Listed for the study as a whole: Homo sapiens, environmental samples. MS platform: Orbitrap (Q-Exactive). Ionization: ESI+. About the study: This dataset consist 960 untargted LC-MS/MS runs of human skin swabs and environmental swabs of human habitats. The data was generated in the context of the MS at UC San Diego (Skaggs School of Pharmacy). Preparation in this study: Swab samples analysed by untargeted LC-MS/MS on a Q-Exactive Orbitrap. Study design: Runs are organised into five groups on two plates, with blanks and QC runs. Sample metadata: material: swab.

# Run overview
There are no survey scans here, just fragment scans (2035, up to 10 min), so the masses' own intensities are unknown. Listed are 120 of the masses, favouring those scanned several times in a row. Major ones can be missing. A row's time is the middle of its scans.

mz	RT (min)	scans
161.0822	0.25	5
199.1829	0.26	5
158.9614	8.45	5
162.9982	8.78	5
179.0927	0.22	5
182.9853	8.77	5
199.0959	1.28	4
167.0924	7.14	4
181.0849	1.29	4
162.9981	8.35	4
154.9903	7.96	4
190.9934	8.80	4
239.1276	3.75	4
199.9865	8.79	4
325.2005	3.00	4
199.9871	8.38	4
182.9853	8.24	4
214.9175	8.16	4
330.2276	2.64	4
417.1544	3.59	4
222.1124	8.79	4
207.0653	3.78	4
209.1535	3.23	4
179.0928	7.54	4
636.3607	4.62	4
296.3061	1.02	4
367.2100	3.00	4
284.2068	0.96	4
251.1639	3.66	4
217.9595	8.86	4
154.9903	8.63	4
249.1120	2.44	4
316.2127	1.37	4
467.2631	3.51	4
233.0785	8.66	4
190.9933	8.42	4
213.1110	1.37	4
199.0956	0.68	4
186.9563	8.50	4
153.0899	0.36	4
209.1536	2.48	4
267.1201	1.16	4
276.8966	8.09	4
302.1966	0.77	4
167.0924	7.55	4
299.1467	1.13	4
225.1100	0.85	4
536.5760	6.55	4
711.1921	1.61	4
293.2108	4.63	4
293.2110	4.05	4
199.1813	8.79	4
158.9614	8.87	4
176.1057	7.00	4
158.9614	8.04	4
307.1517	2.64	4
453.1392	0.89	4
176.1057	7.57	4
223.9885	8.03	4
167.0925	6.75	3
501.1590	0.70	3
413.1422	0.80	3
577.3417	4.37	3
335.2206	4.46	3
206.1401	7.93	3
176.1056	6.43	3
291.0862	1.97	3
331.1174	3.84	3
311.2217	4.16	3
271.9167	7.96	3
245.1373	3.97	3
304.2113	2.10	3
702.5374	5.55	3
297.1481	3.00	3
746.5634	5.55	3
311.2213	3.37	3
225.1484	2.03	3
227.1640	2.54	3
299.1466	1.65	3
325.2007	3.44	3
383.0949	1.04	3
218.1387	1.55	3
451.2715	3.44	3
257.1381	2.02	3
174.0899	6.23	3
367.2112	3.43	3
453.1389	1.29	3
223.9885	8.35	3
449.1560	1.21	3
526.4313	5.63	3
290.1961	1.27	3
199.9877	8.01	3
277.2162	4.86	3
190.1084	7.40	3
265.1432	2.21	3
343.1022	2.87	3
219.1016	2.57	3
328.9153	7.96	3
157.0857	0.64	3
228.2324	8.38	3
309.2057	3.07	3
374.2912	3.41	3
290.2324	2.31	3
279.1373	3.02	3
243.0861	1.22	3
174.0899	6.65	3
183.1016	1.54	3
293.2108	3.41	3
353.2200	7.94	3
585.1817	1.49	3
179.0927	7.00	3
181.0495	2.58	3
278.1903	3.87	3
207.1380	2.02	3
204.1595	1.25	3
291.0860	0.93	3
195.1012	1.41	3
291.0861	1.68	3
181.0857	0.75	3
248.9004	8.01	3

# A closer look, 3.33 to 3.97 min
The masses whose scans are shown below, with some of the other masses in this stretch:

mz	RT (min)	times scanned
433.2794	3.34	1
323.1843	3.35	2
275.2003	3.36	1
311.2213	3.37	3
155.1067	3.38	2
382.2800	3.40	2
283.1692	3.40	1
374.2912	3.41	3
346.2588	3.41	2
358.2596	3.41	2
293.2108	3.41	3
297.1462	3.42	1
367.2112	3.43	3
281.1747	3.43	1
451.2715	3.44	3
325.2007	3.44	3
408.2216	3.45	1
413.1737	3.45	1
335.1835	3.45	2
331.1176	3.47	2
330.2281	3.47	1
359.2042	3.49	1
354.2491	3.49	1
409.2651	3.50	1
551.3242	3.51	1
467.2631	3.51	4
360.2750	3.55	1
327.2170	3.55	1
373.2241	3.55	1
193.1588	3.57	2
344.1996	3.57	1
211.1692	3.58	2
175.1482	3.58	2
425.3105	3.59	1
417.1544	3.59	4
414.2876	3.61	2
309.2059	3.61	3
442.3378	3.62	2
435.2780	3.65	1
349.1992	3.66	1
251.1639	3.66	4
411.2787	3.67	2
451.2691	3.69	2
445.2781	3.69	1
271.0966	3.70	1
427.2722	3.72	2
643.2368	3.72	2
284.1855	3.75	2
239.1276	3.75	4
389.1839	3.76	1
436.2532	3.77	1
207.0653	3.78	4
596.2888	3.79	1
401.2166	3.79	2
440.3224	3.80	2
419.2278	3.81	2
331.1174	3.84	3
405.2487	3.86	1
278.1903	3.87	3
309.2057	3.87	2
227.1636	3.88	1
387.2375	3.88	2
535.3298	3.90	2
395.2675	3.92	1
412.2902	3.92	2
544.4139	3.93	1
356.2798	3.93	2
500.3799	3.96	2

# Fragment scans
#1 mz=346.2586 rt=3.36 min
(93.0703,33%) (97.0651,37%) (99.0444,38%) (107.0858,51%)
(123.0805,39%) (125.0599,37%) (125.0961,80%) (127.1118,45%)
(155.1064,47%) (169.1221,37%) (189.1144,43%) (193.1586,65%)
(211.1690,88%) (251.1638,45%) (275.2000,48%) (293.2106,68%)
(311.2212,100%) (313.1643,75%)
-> Ion formula probably C18H36NO5+. (p = 0.78).
Fragment ions:
- 311.2212: C18H31O4+ loss of H2O + NH3
- 293.2106: C18H29O3+ loss of 2 H2O + NH3
- 275.2000: C18H27O2+
- 251.1638: C15H23O3+
- 211.1690: C13H23O2+
- 189.1144: C12H15NO+•
- 169.1221: C10H17O2+
- 155.1064: C9H15O2+
- 127.1118: C8H15O+
- 125.0599: C7H9O2+
- 107.0858: C8H11+
- 99.0444: C5H7O2+
- 97.0651: C6H9O+
- 93.0703: C7H9+

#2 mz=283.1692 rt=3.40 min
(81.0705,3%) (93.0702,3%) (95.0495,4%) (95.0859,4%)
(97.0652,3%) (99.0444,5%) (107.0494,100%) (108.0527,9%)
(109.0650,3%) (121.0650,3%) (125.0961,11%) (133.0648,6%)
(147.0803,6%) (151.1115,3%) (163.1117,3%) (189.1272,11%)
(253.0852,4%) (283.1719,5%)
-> The ion is C19H23O2+. (p = 1.00).
Possible structures for C19H24O3 [M+H-H2O]+ (probability):
- Centrolobol, Oc1ccc(CCCCC(O)CCc2ccc(O)cc2)cc1 (0.10)
- other (0.90)
Fragment ions:
- 283.1719: C19H23O2+ precursor
- 189.1272: C13H17O+ loss of C6H6O
- 147.0803: C10H11O+
- 133.0648: C9H9O+
- 107.0494: C7H7O+
- 99.0444: C5H7O2+

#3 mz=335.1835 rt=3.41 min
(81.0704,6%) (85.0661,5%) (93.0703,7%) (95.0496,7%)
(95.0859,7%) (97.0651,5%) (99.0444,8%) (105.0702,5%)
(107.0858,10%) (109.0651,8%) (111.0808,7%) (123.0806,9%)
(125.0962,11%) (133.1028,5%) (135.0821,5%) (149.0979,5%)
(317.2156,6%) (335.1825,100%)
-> C17H28NaO5+; most likely C17H28O5 as [M+Na]+. No structure assigned. This scan alone may not settle the call. (p = 0.75).
Fragment ions:
- 335.1825: C17H28NaO5+ precursor
- 111.0808: C7H11O+
- 109.0651: C7H9O+
- 107.0858: C8H11+
- 105.0702: C8H9+
- 99.0444: C5H7O2+
- 97.0651: C6H9O+
- 95.0859: C7H11+
- 95.0496: C6H7O+
- 93.0703: C7H9+
- 81.0704: C6H9+

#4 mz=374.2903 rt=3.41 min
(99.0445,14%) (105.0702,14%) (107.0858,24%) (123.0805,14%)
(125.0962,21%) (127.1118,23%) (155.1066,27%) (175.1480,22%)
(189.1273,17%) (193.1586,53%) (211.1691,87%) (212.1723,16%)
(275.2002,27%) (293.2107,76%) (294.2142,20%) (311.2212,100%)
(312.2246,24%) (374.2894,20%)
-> Ion formula probably C20H40NO5+. This scan alone may not settle the call. (p = 0.87).
Fragment ions:
- 374.2894: C20H40NO5+ precursor
- 311.2212: C18H31O4+
- 293.2107: C18H29O3+
- 275.2002: C18H27O2+
- 211.1691: C13H23O2+
- 193.1586: C13H21O+
- 189.1273: C13H17O+
- 175.1480: C13H19+
- 155.1066: C9H15O2+
- 127.1118: C8H15O+
- 107.0858: C8H11+
- 105.0702: C8H9+
- 99.0445: C5H7O2+

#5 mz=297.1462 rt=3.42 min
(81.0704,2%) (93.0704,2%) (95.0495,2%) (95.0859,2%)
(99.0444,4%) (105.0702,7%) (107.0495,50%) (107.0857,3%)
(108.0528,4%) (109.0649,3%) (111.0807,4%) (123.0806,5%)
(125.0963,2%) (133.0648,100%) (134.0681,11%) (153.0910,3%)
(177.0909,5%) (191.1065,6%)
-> Ion formula probably C17H22NaO3+. This ion alone may not settle the call. (p = 0.55).
Fragment ions:
- 191.1065: C12H15O2+
- 177.0909: C11H13O2+
- 133.0648: C9H9O+
- 111.0807: C7H11O+
- 107.0495: C7H7O+
- 105.0702: C8H9+

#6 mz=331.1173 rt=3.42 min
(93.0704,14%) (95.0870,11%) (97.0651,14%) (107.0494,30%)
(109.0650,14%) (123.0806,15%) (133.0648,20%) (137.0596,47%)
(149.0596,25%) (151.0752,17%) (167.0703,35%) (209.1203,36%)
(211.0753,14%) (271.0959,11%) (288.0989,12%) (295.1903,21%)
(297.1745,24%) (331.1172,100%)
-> C18H19O6+; most likely C18H18O6 as [M+H]+. No structure assigned. This scan alone may not settle the call. (p = 0.73).
Fragment ions:
- 331.1172: C18H19O6+ precursor
- 288.0989: C16H16O5+•
- 271.0959: C16H15O4+ loss of C2H4O2
- 211.0753: C14H11O2+
- 167.0703: C9H11O3+
- 151.0752: C9H11O2+
- 149.0596: C9H9O2+
- 137.0596: C8H9O2+
- 133.0648: C9H9O+
- 109.0650: C7H9O+
- 107.0494: C7H7O+
- 97.0651: C6H9O+
- 93.0704: C7H9+

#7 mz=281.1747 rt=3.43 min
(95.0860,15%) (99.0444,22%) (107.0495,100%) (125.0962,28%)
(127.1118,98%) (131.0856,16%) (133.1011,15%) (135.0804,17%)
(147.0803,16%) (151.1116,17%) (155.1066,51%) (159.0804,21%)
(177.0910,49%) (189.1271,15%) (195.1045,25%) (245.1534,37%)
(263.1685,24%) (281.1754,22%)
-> C16H25O4+; most likely C16H24O4 as [M+H]+. No structure assigned. (p = 0.88).
Fragment ions:
- 281.1754: C16H25O4+ precursor
- 245.1534: C16H21O2+ loss of 2 H2O
- 189.1271: C13H17O+ loss of C3H8O3
- 177.0910: C11H13O2+
- 155.1066: C9H15O2+
- 151.1116: C10H15O+
- 147.0803: C10H11O+
- 133.1011: C10H13+
- 131.0856: C10H11+
- 127.1118: C8H15O+
- 107.0495: C7H7O+
- 99.0444: C5H7O2+
- 95.0860: C7H11+

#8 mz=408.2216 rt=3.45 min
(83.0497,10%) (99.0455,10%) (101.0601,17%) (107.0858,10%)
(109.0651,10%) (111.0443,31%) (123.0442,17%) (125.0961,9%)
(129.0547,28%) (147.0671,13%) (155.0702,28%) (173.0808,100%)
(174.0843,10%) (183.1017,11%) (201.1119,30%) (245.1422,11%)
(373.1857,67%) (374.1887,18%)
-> Mass differences fit H2O + NH3 to 373.1857. Fragments with one fitting formula: 173.0808 C8H13O4+, 155.0702 C8H11O3+, 129.0547 C6H9O3+, 123.0442 C7H7O2+, 111.0443 C6H7O2+, 109.0651 C7H9O+, 107.0858 C8H11+, 101.0601 C5H9O2+, 83.0497 C5H7O+. Tentative formulas, best first: C18H34NO9+ 0.15.

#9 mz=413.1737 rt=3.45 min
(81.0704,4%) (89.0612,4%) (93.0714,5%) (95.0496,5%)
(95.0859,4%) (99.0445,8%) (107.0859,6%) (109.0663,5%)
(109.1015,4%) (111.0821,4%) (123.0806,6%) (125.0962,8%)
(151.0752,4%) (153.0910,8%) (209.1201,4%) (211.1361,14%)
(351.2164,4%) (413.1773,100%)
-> Fragments with one fitting formula: 109.1015 C8H13+, 107.0859 C8H11+, 99.0445 C5H7O2+, 95.0859 C7H11+, 95.0496 C6H7O+, 81.0704 C6H9+.

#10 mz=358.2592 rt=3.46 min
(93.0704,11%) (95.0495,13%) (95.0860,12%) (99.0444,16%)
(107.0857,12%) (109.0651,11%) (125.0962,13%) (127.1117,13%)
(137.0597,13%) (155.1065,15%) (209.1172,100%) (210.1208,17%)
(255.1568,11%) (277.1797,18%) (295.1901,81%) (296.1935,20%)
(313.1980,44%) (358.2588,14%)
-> C19H36NO5+; most likely C19H32O5 as [M+NH4]+. No structure assigned. This scan alone may not settle the call. (p = 0.71).
Fragment ions:
- 358.2588: C19H36NO5+ precursor
- 295.1901: C17H27O4+
- 277.1797: C17H25O3+
- 155.1065: C9H15O2+
- 137.0597: C8H9O2+
- 127.1117: C8H15O+
- 109.0651: C7H9O+
- 107.0857: C8H11+
- 99.0444: C5H7O2+
- 95.0860: C7H11+
- 95.0495: C6H7O+
- 93.0704: C7H9+

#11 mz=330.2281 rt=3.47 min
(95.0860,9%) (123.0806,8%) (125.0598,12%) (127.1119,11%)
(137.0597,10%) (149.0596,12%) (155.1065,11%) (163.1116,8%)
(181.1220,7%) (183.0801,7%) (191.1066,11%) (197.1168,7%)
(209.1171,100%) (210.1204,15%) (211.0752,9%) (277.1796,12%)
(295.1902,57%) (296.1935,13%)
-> Elutes with scan 3, and together they fit one molecule, C17H28O5, as [M+Na]+ there and [M+NH4]+ here. So this ion is probably C17H32NO5+.

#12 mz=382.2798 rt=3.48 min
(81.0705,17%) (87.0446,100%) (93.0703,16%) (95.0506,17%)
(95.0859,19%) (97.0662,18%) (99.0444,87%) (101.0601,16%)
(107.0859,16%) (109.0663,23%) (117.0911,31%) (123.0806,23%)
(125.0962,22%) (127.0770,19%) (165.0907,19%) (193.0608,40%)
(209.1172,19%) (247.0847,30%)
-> C18H40NO7+; most likely C18H36O7 as [M+NH4]+. No structure assigned. This scan alone may not settle the call. (p = 0.83).
Fragment ions:
- 209.1172: C12H17O3+
- 165.0907: C10H13O2+
- 117.0911: C6H13O2+
- 107.0859: C8H11+
- 101.0601: C5H9O2+
- 99.0444: C5H7O2+
- 95.0859: C7H11+
- 93.0703: C7H9+
- 87.0446: C4H7O2+
- 81.0705: C6H9+

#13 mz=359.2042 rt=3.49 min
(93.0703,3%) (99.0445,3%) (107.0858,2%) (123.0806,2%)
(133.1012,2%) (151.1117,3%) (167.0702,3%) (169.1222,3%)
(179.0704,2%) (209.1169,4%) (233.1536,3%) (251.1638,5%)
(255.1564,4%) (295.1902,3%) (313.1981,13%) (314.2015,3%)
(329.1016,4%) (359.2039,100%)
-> Ion formula probably C14H27N6O5+. This ion alone may not settle the call. (p = 0.69).
Fragment ions:
- 359.2039: C14H27N6O5+ precursor
- 313.1981: C13H25N6O3+ loss of CH2O2
- 255.1564: C10H19N6O2+
- 251.1638: C13H21N3O2+•
- 179.0704: C10H11O3+
- 169.1222: C10H17O2+
- 167.0702: C9H11O3+
- 151.1117: C10H15O+
- 133.1012: C10H13+
- 107.0858: C8H11+
- 99.0445: C5H7O2+
- 93.0703: C7H9+

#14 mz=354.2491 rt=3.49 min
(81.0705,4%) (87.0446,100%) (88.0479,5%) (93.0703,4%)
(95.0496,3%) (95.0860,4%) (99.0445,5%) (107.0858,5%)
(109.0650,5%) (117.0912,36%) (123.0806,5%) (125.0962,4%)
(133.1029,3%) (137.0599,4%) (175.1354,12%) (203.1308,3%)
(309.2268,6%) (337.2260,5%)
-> Tentative formulas, best first: C16H36NO7+ 0.72. Top candidate: [M+NH4]+ of C16H32O7. Under C16H36NO7+: fragment formulas: 309.2268 C15H33O6+, 117.0912 C6H13O2+, 109.0650 C7H9O+, 107.0858 C8H11+, 99.0445 C5H7O2+, 87.0446 C4H7O2+.

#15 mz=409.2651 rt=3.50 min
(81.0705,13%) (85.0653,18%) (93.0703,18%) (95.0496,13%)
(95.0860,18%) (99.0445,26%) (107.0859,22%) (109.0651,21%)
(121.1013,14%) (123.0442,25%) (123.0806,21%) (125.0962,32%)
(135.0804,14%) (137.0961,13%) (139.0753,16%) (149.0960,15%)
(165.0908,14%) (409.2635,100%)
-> Fragments with one fitting formula: 137.0961 C9H13O+, 123.0442 C7H7O2+, 109.0651 C7H9O+, 107.0859 C8H11+, 99.0445 C5H7O2+, 95.0860 C7H11+, 95.0496 C6H7O+, 93.0703 C7H9+, 85.0653 C5H9O+.

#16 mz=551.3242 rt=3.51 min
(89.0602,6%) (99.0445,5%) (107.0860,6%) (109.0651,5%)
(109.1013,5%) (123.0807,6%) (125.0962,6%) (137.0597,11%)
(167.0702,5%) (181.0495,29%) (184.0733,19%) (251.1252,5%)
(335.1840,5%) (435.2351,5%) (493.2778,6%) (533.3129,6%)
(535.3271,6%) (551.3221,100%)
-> Mass differences fit H2O to 533.3129. Fragments with one fitting formula: 109.1013 C8H13+, 109.0651 C7H9O+, 107.0860 C8H11+, 99.0445 C5H7O2+, 89.0602 C4H9O2+. Often a marker: 89.0602 (polyethylene glycol unit); isomers are possible.

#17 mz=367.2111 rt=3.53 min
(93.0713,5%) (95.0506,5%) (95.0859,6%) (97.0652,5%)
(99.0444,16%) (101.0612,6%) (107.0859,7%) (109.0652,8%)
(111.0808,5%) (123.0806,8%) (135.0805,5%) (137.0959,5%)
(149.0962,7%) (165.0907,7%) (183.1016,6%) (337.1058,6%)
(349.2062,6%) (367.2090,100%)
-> Tentative formulas, best first: C20H31O6+ 0.52. Under C20H31O6+: assigned ions: 183.1016 C10H15O3+, 165.0907 C10H13O2+, 137.0959 C9H13O+, 111.0808 C7H11O+, 109.0652 C7H9O+, 107.0859 C8H11+, 99.0444 C5H7O2+, 97.0652 C6H9O+, 95.0859 C7H11+. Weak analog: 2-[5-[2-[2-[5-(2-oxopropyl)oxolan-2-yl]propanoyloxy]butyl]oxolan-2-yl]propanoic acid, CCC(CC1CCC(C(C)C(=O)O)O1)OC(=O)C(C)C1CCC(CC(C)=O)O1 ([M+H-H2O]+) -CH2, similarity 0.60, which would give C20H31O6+.

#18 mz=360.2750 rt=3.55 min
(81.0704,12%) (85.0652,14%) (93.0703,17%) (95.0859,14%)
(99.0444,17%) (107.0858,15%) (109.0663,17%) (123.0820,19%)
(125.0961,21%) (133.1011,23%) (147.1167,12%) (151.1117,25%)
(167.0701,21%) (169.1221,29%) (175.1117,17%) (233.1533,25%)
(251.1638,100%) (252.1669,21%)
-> Ion formula probably C19H38NO5+. The call may need more than this one scan. (p = 0.56).
Fragment ions:
- 175.1117: C12H15O+
- 169.1221: C10H17O2+
- 167.0701: C9H11O3+
- 151.1117: C10H15O+
- 147.1167: C11H15+
- 133.1011: C10H13+
- 107.0858: C8H11+
- 99.0444: C5H7O2+
- 95.0859: C7H11+
- 93.0703: C7H9+
- 85.0652: C5H9O+
- 81.0704: C6H9+

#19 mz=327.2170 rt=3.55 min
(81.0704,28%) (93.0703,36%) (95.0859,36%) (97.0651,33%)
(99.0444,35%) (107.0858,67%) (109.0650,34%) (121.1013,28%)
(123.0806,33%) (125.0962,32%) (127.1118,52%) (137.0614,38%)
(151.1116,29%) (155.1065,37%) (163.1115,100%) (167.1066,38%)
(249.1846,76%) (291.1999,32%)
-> C18H31O5+; most likely C18H30O5 as [M+H]+. No structure assigned. (p = 0.83).
Fragment ions:
- 249.1846: C16H25O2+ loss of C2H6O3
- 167.1066: C10H15O2+
- 163.1115: C11H15O+
- 155.1065: C9H15O2+
- 151.1116: C10H15O+
- 127.1118: C8H15O+
- 109.0650: C7H9O+
- 107.0858: C8H11+
- 99.0444: C5H7O2+
- 97.0651: C6H9O+
- 95.0859: C7H11+
- 93.0703: C7H9+
- 81.0704: C6H9+

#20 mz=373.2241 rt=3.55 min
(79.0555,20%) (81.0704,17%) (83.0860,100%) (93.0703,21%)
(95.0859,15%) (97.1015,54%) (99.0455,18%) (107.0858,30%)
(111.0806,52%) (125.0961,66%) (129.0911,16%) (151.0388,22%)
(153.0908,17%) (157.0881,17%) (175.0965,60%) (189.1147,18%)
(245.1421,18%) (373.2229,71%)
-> Fragments with one fitting formula: 129.0911 C7H13O2+, 111.0806 C7H11O+, 107.0858 C8H11+, 97.1015 C7H13+, 95.0859 C7H11+, 93.0703 C7H9+, 83.0860 C6H11+, 81.0704 C6H9+.

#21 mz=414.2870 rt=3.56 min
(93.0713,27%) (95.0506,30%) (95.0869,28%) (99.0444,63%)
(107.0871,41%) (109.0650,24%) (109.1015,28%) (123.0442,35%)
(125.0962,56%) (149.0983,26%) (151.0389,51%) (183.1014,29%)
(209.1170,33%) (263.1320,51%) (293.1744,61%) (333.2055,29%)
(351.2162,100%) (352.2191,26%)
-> Fragments with one fitting formula: 123.0442 C7H7O2+, 109.1015 C8H13+, 109.0650 C7H9O+, 99.0444 C5H7O2+.

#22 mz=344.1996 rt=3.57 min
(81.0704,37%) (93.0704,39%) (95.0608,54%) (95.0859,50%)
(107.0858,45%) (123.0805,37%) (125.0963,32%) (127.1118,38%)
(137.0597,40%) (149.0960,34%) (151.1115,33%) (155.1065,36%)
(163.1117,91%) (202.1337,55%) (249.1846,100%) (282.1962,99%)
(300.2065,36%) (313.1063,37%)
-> Fragments with one fitting formula: 163.1117 C11H15O+, 155.1065 C9H15O2+, 151.1115 C10H15O+, 127.1118 C8H15O+, 107.0858 C8H11+, 95.0859 C7H11+, 95.0608 C5H7N2+, 93.0704 C7H9+, 81.0704 C6H9+.

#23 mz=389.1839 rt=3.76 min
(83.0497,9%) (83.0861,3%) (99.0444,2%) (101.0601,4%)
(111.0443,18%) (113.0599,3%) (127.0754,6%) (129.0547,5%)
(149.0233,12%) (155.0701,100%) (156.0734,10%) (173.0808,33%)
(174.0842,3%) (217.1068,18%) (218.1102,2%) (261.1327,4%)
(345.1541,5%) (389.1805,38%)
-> Fragments with one fitting formula: 173.0808 C8H13O4+, 155.0701 C8H11O3+, 127.0754 C7H11O2+, 111.0443 C6H7O2+, 83.0497 C5H7O+.

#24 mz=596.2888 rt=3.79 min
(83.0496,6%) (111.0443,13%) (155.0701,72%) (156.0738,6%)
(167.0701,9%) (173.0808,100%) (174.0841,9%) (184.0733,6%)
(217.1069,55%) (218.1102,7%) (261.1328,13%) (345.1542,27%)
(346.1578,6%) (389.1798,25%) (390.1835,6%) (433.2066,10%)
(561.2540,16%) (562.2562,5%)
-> C26H46NO14+; most likely C26H42O14 as [M+NH4]+. No structure assigned. (p = 0.90).
Possible structures for C26H42O14 [M+NH4]+ (probability):
- O=C(O)CCCCC(=O)OCCOCCOC(=O)CCCCC(=O)OCCOCCOC(=O)CCCCC(=O)O (in silico) (0.19)
- other (0.81)
Fragment ions:
- 561.2540: C26H41O13+ loss of H2O + NH3
- 433.2066: C20H33O10+
- 389.1798: C18H29O9+
- 345.1542: C16H25O8+
- 261.1328: C12H21O6+
- 217.1069: C10H17O5+
- 173.0808: C8H13O4+
- 167.0701: C9H11O3+
- 155.0701: C8H11O3+
- 111.0443: C6H7O2+
- 83.0496: C5H7O+

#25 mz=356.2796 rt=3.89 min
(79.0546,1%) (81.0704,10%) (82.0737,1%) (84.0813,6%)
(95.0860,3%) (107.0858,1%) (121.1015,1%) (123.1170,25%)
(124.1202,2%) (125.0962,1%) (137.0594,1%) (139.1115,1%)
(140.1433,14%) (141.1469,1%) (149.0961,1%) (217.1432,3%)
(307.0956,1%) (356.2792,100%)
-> The ion is C20H38NO4+. (p = 1.00).
Fragment ions:
- 356.2792: C20H38NO4+ precursor
- 217.1432: C11H21O4+
- 140.1433: C9H18N+
- 139.1115: C9H15O+
- 123.1170: C9H15+
- 95.0860: C7H11+
- 84.0813: C5H10N+
- 81.0704: C6H9+

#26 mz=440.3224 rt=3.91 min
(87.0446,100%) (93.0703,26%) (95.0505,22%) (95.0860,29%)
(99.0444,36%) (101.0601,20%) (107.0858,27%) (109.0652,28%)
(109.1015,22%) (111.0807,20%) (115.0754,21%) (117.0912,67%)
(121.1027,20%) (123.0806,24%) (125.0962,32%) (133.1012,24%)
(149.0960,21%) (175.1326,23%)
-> C21H46NO8+; most likely C21H42O8 as [M+NH4]+. No structure assigned. This scan alone may not settle the call. (p = 0.73).
Fragment ions:
- 175.1326: C9H19O3+
- 133.1012: C10H13+
- 117.0912: C6H13O2+
- 115.0754: C6H11O2+
- 111.0807: C7H11O+
- 109.1015: C8H13+
- 109.0652: C7H9O+
- 107.0858: C8H11+
- 101.0601: C5H9O2+
- 99.0444: C5H7O2+
- 95.0860: C7H11+
- 93.0703: C7H9+
- 87.0446: C4H7O2+

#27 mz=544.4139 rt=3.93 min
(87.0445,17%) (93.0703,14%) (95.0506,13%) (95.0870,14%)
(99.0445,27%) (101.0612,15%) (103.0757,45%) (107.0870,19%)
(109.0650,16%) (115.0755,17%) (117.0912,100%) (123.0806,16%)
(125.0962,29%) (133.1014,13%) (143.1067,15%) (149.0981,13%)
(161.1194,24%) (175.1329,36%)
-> Fragments with one fitting formula: 143.1067 C8H15O2+, 133.1014 C10H13+, 117.0912 C6H13O2+, 115.0755 C6H11O2+, 109.0650 C7H9O+, 103.0757 C5H11O2+, 99.0445 C5H7O2+, 93.0703 C7H9+, 87.0445 C4H7O2+.

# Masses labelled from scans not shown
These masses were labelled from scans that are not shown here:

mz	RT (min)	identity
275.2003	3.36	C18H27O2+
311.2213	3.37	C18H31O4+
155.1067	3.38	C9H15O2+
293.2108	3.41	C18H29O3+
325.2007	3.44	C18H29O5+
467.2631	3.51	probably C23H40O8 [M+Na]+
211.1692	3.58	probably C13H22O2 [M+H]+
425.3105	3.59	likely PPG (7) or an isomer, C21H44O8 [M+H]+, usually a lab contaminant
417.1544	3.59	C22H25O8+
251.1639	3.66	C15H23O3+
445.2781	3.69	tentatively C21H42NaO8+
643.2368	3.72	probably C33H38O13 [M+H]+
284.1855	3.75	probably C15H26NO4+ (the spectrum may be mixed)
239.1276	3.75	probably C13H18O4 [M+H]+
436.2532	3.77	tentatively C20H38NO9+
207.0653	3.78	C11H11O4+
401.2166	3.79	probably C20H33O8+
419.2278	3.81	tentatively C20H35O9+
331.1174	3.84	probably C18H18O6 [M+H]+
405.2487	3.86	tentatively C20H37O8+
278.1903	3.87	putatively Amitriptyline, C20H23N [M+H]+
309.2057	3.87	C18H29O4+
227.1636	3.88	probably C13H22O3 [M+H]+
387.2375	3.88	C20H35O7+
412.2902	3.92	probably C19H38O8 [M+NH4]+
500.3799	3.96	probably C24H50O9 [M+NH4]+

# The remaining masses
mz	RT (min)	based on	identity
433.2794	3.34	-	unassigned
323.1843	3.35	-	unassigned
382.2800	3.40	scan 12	probably C18H36O7 [M+NH4]+
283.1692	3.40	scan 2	C19H23O2+
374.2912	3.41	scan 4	tentatively C20H40NO5+
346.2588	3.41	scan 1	tentatively C18H36NO5+
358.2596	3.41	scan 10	probably C19H32O5 [M+NH4]+
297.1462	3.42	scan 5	tentatively C17H22NaO3+
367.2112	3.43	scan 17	unassigned
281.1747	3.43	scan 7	probably C16H24O4 [M+H]+
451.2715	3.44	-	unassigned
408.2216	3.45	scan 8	unassigned
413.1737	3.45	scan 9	unassigned
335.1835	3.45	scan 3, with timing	probably [M+Na]+ of the molecule that gives 330.2281 (C17H28O5)
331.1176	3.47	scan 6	probably C18H18O6 [M+H]+
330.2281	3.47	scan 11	probably C17H28O5 [M+NH4]+ (the spectrum may be mixed)
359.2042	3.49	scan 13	tentatively C14H27N6O5+
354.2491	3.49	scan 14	unassigned
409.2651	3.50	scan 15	unassigned
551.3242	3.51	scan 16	unassigned
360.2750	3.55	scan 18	tentatively C19H38NO5+
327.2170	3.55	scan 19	probably C18H30O5 [M+H]+
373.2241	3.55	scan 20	unassigned
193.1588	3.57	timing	probably [M+H-H2O]+ of the molecule that gives 211.1692 (C13H22O2)
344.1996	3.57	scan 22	unassigned
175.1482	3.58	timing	probably [M+H-2H2O]+ of the molecule that gives 211.1692 (C13H22O2)
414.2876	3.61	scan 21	unassigned
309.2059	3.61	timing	probably [M+H-H2O]+ of the molecule that gives 327.2170 (C18H30O5)
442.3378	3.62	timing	probably [M+NH4]+ of the molecule that gives 425.3105 (likely PPG (7) or an isomer), usually a lab contaminant
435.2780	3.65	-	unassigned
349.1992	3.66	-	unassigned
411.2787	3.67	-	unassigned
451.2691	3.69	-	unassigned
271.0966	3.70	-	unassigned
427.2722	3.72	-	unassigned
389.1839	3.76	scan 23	unassigned
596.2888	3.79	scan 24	probably C26H42O14 [M+NH4]+
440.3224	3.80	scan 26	probably C21H42O8 [M+NH4]+
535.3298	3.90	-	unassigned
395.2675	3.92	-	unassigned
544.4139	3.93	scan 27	unassigned
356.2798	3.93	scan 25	C20H38NO4+

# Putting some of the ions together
- At 3.47 min, 2 masses probably come from one molecule, C17H28O5: 330.2281 [M+NH4]+ and 335.1835 [M+Na]+.
- At 3.55 min, 2 masses probably come from one molecule, C18H30O5: 327.2170 [M+H]+ and 309.2059 [M+H-H2O]+.
- At 3.58 min, 3 masses probably come from one molecule, C13H22O2: 211.1692 [M+H]+, 193.1588 [M+H-H2O]+ and 175.1482 [M+H-2H2O]+.
- At 3.59 min, 2 masses probably come from one molecule, likely PPG (7) or an isomer (C21H44O8), usually a lab contaminant: 425.3105 [M+H]+ and 442.3378 [M+NH4]+.